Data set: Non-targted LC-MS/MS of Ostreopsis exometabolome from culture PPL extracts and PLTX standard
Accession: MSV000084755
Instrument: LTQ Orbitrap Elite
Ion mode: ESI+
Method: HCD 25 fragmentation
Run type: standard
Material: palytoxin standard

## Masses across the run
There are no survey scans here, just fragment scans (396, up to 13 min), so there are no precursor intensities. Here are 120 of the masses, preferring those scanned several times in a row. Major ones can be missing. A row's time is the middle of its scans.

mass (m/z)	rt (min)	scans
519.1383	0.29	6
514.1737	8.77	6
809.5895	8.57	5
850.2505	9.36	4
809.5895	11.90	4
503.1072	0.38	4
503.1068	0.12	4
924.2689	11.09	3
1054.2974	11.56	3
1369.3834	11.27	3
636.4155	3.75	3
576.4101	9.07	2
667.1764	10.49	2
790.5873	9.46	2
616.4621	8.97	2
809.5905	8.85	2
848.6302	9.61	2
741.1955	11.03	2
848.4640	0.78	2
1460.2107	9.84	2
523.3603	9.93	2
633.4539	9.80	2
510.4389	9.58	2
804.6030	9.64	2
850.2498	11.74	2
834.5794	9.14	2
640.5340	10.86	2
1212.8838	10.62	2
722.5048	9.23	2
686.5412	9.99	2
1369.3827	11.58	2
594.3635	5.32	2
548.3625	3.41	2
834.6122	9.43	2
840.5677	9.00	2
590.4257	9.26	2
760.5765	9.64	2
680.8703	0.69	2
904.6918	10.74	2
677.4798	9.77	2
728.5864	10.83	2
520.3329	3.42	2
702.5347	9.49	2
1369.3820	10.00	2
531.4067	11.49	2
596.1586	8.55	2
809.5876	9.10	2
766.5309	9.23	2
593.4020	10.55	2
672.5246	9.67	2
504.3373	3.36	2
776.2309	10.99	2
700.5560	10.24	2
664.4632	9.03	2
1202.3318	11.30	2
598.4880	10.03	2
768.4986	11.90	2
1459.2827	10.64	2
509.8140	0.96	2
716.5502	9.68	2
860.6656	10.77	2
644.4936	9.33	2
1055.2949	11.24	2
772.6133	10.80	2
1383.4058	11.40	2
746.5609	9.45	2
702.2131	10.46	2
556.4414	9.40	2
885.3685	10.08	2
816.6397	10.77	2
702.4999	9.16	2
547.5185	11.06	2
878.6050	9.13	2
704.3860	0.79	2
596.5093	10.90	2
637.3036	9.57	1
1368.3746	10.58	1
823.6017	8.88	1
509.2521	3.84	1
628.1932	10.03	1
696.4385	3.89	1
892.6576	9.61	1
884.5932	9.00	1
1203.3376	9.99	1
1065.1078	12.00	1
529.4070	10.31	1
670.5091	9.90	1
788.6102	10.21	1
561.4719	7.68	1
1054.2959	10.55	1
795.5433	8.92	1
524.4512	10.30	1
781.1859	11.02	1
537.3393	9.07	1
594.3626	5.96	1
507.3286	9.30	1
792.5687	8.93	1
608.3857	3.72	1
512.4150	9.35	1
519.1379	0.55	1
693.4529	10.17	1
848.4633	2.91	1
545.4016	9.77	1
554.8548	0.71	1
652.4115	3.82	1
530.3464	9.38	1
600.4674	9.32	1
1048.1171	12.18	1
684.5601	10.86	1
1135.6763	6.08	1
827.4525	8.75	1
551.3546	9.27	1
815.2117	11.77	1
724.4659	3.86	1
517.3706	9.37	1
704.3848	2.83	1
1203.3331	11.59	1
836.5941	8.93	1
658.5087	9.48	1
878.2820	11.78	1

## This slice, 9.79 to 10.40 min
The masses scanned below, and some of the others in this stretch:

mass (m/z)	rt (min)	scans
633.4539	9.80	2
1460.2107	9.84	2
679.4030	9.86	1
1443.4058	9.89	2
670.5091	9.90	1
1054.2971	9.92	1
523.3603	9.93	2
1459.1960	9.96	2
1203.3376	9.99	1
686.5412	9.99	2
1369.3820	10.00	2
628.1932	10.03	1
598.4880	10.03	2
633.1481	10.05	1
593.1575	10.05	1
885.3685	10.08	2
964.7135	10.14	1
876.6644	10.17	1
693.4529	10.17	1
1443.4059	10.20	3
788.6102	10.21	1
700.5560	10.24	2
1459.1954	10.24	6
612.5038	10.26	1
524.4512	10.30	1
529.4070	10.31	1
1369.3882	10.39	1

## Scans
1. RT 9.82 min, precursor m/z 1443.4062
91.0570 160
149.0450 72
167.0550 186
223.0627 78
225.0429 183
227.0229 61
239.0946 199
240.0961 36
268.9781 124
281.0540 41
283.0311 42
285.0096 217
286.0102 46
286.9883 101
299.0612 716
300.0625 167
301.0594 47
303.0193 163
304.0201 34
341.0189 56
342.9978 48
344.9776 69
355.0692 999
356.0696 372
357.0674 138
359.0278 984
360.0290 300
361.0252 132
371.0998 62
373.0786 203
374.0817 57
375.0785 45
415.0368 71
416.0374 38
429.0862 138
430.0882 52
Likely siloxane background ion. Confidence 0.95.

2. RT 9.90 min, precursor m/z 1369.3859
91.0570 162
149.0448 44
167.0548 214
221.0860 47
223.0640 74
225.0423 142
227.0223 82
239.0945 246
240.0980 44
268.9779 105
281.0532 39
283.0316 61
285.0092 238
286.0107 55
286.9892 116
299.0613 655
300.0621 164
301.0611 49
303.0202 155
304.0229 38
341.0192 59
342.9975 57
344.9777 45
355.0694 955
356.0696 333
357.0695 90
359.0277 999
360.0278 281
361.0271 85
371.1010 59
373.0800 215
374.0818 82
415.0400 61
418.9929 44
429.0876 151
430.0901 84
Likely siloxane background ion. Confidence 0.95.

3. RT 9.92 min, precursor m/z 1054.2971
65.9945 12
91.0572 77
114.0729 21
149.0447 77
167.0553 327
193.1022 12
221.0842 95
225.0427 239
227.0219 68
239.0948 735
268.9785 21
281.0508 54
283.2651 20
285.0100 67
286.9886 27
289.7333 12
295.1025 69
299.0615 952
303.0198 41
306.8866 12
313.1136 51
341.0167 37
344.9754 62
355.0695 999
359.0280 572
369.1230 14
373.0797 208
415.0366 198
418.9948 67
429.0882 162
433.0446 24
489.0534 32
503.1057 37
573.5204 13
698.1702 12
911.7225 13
Likely siloxane background ion. Confidence 0.95.

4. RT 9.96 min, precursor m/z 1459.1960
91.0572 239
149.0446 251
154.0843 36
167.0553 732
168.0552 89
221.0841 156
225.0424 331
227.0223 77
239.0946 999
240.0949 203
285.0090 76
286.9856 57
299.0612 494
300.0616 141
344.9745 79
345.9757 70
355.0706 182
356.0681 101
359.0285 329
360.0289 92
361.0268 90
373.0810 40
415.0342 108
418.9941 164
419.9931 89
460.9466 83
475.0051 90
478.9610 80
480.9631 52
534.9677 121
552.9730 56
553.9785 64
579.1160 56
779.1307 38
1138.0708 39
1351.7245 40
Likely siloxane background ion. Confidence 0.95.

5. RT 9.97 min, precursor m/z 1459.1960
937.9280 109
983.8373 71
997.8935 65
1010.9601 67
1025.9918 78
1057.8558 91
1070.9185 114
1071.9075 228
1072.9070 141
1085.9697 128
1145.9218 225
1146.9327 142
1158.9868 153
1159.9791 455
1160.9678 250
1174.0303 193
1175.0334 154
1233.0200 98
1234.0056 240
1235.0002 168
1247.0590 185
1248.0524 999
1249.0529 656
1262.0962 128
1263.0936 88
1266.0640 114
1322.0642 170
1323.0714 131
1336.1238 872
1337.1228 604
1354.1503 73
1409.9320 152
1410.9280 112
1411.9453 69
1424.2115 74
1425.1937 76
Likely siloxane background ion. This scan alone may not settle the call. Confidence 0.93.

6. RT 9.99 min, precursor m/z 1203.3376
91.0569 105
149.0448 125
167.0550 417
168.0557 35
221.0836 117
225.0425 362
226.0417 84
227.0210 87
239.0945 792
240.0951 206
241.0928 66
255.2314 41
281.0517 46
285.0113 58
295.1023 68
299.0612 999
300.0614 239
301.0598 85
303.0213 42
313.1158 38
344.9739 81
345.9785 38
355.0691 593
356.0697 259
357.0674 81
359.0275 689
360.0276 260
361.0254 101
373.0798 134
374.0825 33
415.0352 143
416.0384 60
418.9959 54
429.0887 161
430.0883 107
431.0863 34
Likely siloxane background ion. Confidence 0.95.

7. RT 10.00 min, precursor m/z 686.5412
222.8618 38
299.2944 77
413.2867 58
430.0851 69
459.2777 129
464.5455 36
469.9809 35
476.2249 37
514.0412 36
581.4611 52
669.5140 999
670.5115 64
[M+NH4]+ of C35H72O11; a weak lead is CCCCCCCCCCCCCCCOCCOCCOCCOCCOCCOCCOCCOCCOCCOCCO or something close to it. Confidence 0.52. Class: Organooxygen compounds. This scan alone may not settle the call.
Candidates for C35H72O11 [M+NH4]+, with the chance of each: CCCCCCCCCCCCCCCOCCOCCOCCOCCOCCOCCOCCOCCOCCOCCO 0.36 | something else 0.64
Fragment ions: 670.5115 C34H72NO11+ | 669.5140 C35H73O11+ | 581.4611 C31H65O9+ | 459.2777 C20H43O11+ | 299.2944 C19H39O2+

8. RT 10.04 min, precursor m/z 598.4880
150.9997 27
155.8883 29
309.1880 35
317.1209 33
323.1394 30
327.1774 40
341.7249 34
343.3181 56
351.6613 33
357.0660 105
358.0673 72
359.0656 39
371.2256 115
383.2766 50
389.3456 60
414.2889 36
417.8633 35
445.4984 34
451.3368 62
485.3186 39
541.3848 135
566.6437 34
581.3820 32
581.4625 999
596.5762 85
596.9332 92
[M+NH4]+ of C31H64O9; a weak lead is CCCCCCCCCCCCCCCOCCOCCOCCOCCOCCOCCOCCOCCO or something close to it. Confidence 0.62. Class: Organooxygen compounds. This scan alone may not settle the call.
Fragment ions: 581.4625 C31H65O9+ | 371.2256 C16H35O9+

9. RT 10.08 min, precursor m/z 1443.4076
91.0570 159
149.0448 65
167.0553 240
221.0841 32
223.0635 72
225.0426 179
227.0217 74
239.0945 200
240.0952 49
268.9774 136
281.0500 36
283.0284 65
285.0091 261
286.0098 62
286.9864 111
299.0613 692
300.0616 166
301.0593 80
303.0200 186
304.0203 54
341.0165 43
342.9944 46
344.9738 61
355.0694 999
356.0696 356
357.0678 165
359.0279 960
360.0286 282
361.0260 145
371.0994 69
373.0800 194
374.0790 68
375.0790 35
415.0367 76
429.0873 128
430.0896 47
Likely siloxane background ion. Confidence 0.95.

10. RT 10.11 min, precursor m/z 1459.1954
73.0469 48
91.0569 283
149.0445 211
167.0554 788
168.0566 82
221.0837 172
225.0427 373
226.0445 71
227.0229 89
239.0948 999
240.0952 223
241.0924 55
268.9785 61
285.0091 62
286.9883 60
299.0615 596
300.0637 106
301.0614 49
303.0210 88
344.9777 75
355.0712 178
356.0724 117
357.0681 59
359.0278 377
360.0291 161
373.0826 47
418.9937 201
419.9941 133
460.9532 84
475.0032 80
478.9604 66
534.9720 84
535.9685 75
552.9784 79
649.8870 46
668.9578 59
Likely siloxane background ion. Confidence 0.95.

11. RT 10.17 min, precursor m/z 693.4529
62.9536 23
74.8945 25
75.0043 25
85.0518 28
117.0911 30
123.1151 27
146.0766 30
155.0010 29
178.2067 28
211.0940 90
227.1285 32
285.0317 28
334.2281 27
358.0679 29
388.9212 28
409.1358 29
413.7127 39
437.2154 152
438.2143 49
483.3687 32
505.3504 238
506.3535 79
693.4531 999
Tentative composition C37H66NaO10+.
Fragment ions: 693.4531 C37H66NaO10+ precursor | 483.3687 C28H51O6+ | 437.2154 C21H34NaO8+ | 334.2281 C24H30O+• | 227.1285 C12H19O4+ | 211.0940 C9H16NaO4+ | 117.0911 C6H13O2+

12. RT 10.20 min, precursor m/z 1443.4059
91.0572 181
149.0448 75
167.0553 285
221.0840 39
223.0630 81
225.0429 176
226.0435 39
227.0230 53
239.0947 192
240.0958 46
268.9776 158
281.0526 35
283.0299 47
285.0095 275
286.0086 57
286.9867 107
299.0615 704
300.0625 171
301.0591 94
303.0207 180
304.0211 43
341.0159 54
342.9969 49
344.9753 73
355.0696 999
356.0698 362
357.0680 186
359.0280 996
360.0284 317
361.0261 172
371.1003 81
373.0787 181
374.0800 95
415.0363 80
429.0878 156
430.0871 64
Likely siloxane background ion. Confidence 0.95.

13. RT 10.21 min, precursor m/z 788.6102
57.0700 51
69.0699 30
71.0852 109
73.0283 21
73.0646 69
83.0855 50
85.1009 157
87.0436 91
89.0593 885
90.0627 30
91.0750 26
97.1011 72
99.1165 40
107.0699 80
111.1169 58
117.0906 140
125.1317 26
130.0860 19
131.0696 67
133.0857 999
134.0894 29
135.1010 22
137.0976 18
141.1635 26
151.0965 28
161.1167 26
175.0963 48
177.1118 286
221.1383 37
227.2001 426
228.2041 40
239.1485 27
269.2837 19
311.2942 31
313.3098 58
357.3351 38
[M+NH4]+ of C40H82O13; a weak lead is CCCCCCCCCCCCCCCCOCCOCCOCCOCCOCCOCCOCCOCCOCCOCCOCCOCCO or something close to it. Confidence 0.52. Class: Organooxygen compounds.
Candidates for C40H82O13 [M+NH4]+, with the chance of each: CCCCCCCCCCCCCCCCOCCOCCOCCOCCOCCOCCOCCOCCOCCOCCOCCOCCO 0.38 | CCCCCCCCC(CCCCCC)COCCOCCOCCOCCOCCOCCOCCOCCOCCOCCOCCOCCO 0.05 | CCCCCCCCCCCCC(CC)COCCOCCOCCOCCOCCOCCOCCOCCOCCOCCOCCOCCO 0.04 | something else 0.53
Fragment ions: 313.3098 C20H41O2+ | 227.2001 C14H27O2+ | 177.1118 C8H17O4+ | 175.0963 C8H15O4+ | 131.0696 C6H11O3+ | 117.0906 C6H13O2+ | 111.1169 C8H15+ | 107.0699 C4H11O3+ | 97.1011 C7H13+ | 89.0593 C4H9O2+ | 87.0436 C4H7O2+ | 85.1009 C6H13+ | 83.0855 C6H11+ | 73.0646 C4H9O+ | 71.0852 C5H11+ | 57.0700 C4H9+

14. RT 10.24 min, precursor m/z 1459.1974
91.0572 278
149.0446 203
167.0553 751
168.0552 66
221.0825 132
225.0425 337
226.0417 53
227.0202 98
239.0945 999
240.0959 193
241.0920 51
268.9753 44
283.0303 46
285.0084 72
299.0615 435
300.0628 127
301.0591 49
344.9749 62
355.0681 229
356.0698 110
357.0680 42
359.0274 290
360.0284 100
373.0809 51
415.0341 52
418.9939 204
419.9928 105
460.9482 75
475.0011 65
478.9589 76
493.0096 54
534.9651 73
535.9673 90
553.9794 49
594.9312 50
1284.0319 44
Likely siloxane background ion. Confidence 0.95.

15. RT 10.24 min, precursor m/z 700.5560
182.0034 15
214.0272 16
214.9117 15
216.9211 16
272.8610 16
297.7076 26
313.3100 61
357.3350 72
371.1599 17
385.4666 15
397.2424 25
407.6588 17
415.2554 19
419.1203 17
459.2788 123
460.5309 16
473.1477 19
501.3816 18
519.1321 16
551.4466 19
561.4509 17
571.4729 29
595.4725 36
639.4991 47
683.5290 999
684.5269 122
Likely formula C36H74O11 ([M+NH4]+, ion C36H78NO11+). Confidence 0.84.
Candidates for C36H74O11 [M+NH4]+, with the chance of each: CCCCCCCCCCCCCCCCOCCOCCOCCOCCOCCOCCOCCOCCOCCOCCO 0.48 | something else 0.52
Fragment ions: 684.5269 C35H74NO11+ | 683.5290 C36H75O11+ | 459.2788 C20H43O11+ | 357.3350 C22H45O3+ | 313.3100 C20H41O2+

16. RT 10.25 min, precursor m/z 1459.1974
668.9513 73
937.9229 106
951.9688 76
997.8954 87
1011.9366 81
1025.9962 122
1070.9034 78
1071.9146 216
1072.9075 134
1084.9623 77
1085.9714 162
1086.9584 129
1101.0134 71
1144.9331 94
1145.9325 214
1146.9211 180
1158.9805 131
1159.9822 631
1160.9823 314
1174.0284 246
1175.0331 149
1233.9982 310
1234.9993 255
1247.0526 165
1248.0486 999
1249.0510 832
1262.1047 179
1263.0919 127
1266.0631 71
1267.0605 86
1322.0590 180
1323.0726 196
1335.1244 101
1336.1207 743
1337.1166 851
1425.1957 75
Likely siloxane background ion. This scan alone may not settle the call. Confidence 0.93.

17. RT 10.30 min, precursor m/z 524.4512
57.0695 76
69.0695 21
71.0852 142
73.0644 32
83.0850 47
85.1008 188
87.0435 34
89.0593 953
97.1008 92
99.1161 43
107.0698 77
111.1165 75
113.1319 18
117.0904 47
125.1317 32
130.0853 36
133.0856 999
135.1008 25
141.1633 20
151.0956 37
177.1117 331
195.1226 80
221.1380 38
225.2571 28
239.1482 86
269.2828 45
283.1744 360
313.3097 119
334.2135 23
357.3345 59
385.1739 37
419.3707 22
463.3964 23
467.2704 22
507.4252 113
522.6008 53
[M+NH4]+ of C28H58O7; a weak lead is CCCCCCCCCCCCCCCCOCCOCCOCCOCCOCCOCCO or something close to it. Confidence 0.55. Class: Organooxygen compounds.
Fragment ions: 507.4252 C28H59O7+ | 283.1744 C12H27O7+ | 269.2828 C18H37O+ | 239.1482 C10H23O6+ | 195.1226 C8H19O5+ | 117.0904 C6H13O2+ | 111.1165 C8H15+ | 107.0698 C4H11O3+ | 99.1161 C7H15+ | 97.1008 C7H13+ | 85.1008 C6H13+ | 83.0850 C6H11+ | 71.0852 C5H11+ | 57.0695 C4H9+

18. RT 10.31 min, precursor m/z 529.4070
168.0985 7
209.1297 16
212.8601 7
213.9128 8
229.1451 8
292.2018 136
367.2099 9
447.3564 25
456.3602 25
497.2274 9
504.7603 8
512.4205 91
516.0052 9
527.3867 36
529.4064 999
Appears at about the same time as scan 17, and the two masses fit one molecule, C28H58O7, as [M+NH4]+ there and [M+Na]+ here. So this ion is probably C28H58NaO7+.

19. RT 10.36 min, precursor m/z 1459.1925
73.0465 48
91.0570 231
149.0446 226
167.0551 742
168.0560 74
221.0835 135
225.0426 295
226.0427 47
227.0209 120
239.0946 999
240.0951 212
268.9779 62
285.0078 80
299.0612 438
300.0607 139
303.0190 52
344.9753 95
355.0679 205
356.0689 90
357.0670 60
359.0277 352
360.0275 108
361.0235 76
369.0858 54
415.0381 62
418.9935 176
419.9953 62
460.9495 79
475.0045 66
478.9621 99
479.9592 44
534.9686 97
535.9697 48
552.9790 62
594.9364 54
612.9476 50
Likely siloxane background ion. Confidence 0.95.

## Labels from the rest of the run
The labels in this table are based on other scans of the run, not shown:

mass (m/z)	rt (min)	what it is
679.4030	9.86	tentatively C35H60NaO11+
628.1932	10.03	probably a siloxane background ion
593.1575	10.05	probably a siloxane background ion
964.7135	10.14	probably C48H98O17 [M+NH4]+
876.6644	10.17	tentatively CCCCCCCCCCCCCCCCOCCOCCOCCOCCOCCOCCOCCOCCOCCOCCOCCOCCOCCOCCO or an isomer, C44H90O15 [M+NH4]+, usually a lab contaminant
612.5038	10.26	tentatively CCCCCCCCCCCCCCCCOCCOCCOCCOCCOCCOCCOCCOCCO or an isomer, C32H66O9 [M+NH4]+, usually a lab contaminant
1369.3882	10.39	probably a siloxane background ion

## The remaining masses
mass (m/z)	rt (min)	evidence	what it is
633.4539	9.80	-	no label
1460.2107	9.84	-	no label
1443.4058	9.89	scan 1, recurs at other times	probably a siloxane background ion (perhaps background, or a peak's tail)
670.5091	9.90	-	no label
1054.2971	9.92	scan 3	probably a siloxane background ion
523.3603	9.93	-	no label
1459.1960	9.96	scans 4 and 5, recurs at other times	probably a siloxane background ion (perhaps background, or a peak's tail)
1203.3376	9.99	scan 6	probably a siloxane background ion
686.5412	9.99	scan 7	tentatively CCCCCCCCCCCCCCCOCCOCCOCCOCCOCCOCCOCCOCCOCCOCCO or an isomer, C35H72O11 [M+NH4]+, usually a lab contaminant
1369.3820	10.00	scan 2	probably a siloxane background ion
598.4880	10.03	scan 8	tentatively CCCCCCCCCCCCCCCOCCOCCOCCOCCOCCOCCOCCOCCO or an isomer, C31H64O9 [M+NH4]+, usually a lab contaminant
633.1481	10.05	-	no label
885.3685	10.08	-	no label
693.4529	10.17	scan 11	tentatively C37H66NaO10+
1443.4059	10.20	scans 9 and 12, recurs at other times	probably a siloxane background ion (perhaps background, or a peak's tail)
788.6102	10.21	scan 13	tentatively CCCCCCCCCCCCCCCCOCCOCCOCCOCCOCCOCCOCCOCCOCCOCCOCCOCCO or an isomer, C40H82O13 [M+NH4]+, usually a lab contaminant
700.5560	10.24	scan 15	probably C36H74O11 [M+NH4]+
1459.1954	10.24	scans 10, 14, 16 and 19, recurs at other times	probably a siloxane background ion (perhaps background, or a peak's tail)
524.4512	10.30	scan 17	tentatively CCCCCCCCCCCCCCCCOCCOCCOCCOCCOCCOCCO or an isomer, C28H58O7 [M+NH4]+, usually a lab contaminant
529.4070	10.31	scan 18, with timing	probably [M+Na]+ of the molecule that gives 524.4512 (tentatively CCCCCCCCCCCCCCCCOCCOCCOCCOCCOCCOCCO or an isomer), usually a lab contaminant

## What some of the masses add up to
- At 10.30 min, 2 masses probably come from one molecule, tentatively CCCCCCCCCCCCCCCCOCCOCCOCCOCCOCCOCCO or an isomer (C28H58O7), usually a lab contaminant: 524.4512 [M+NH4]+ and 529.4070 [M+Na]+.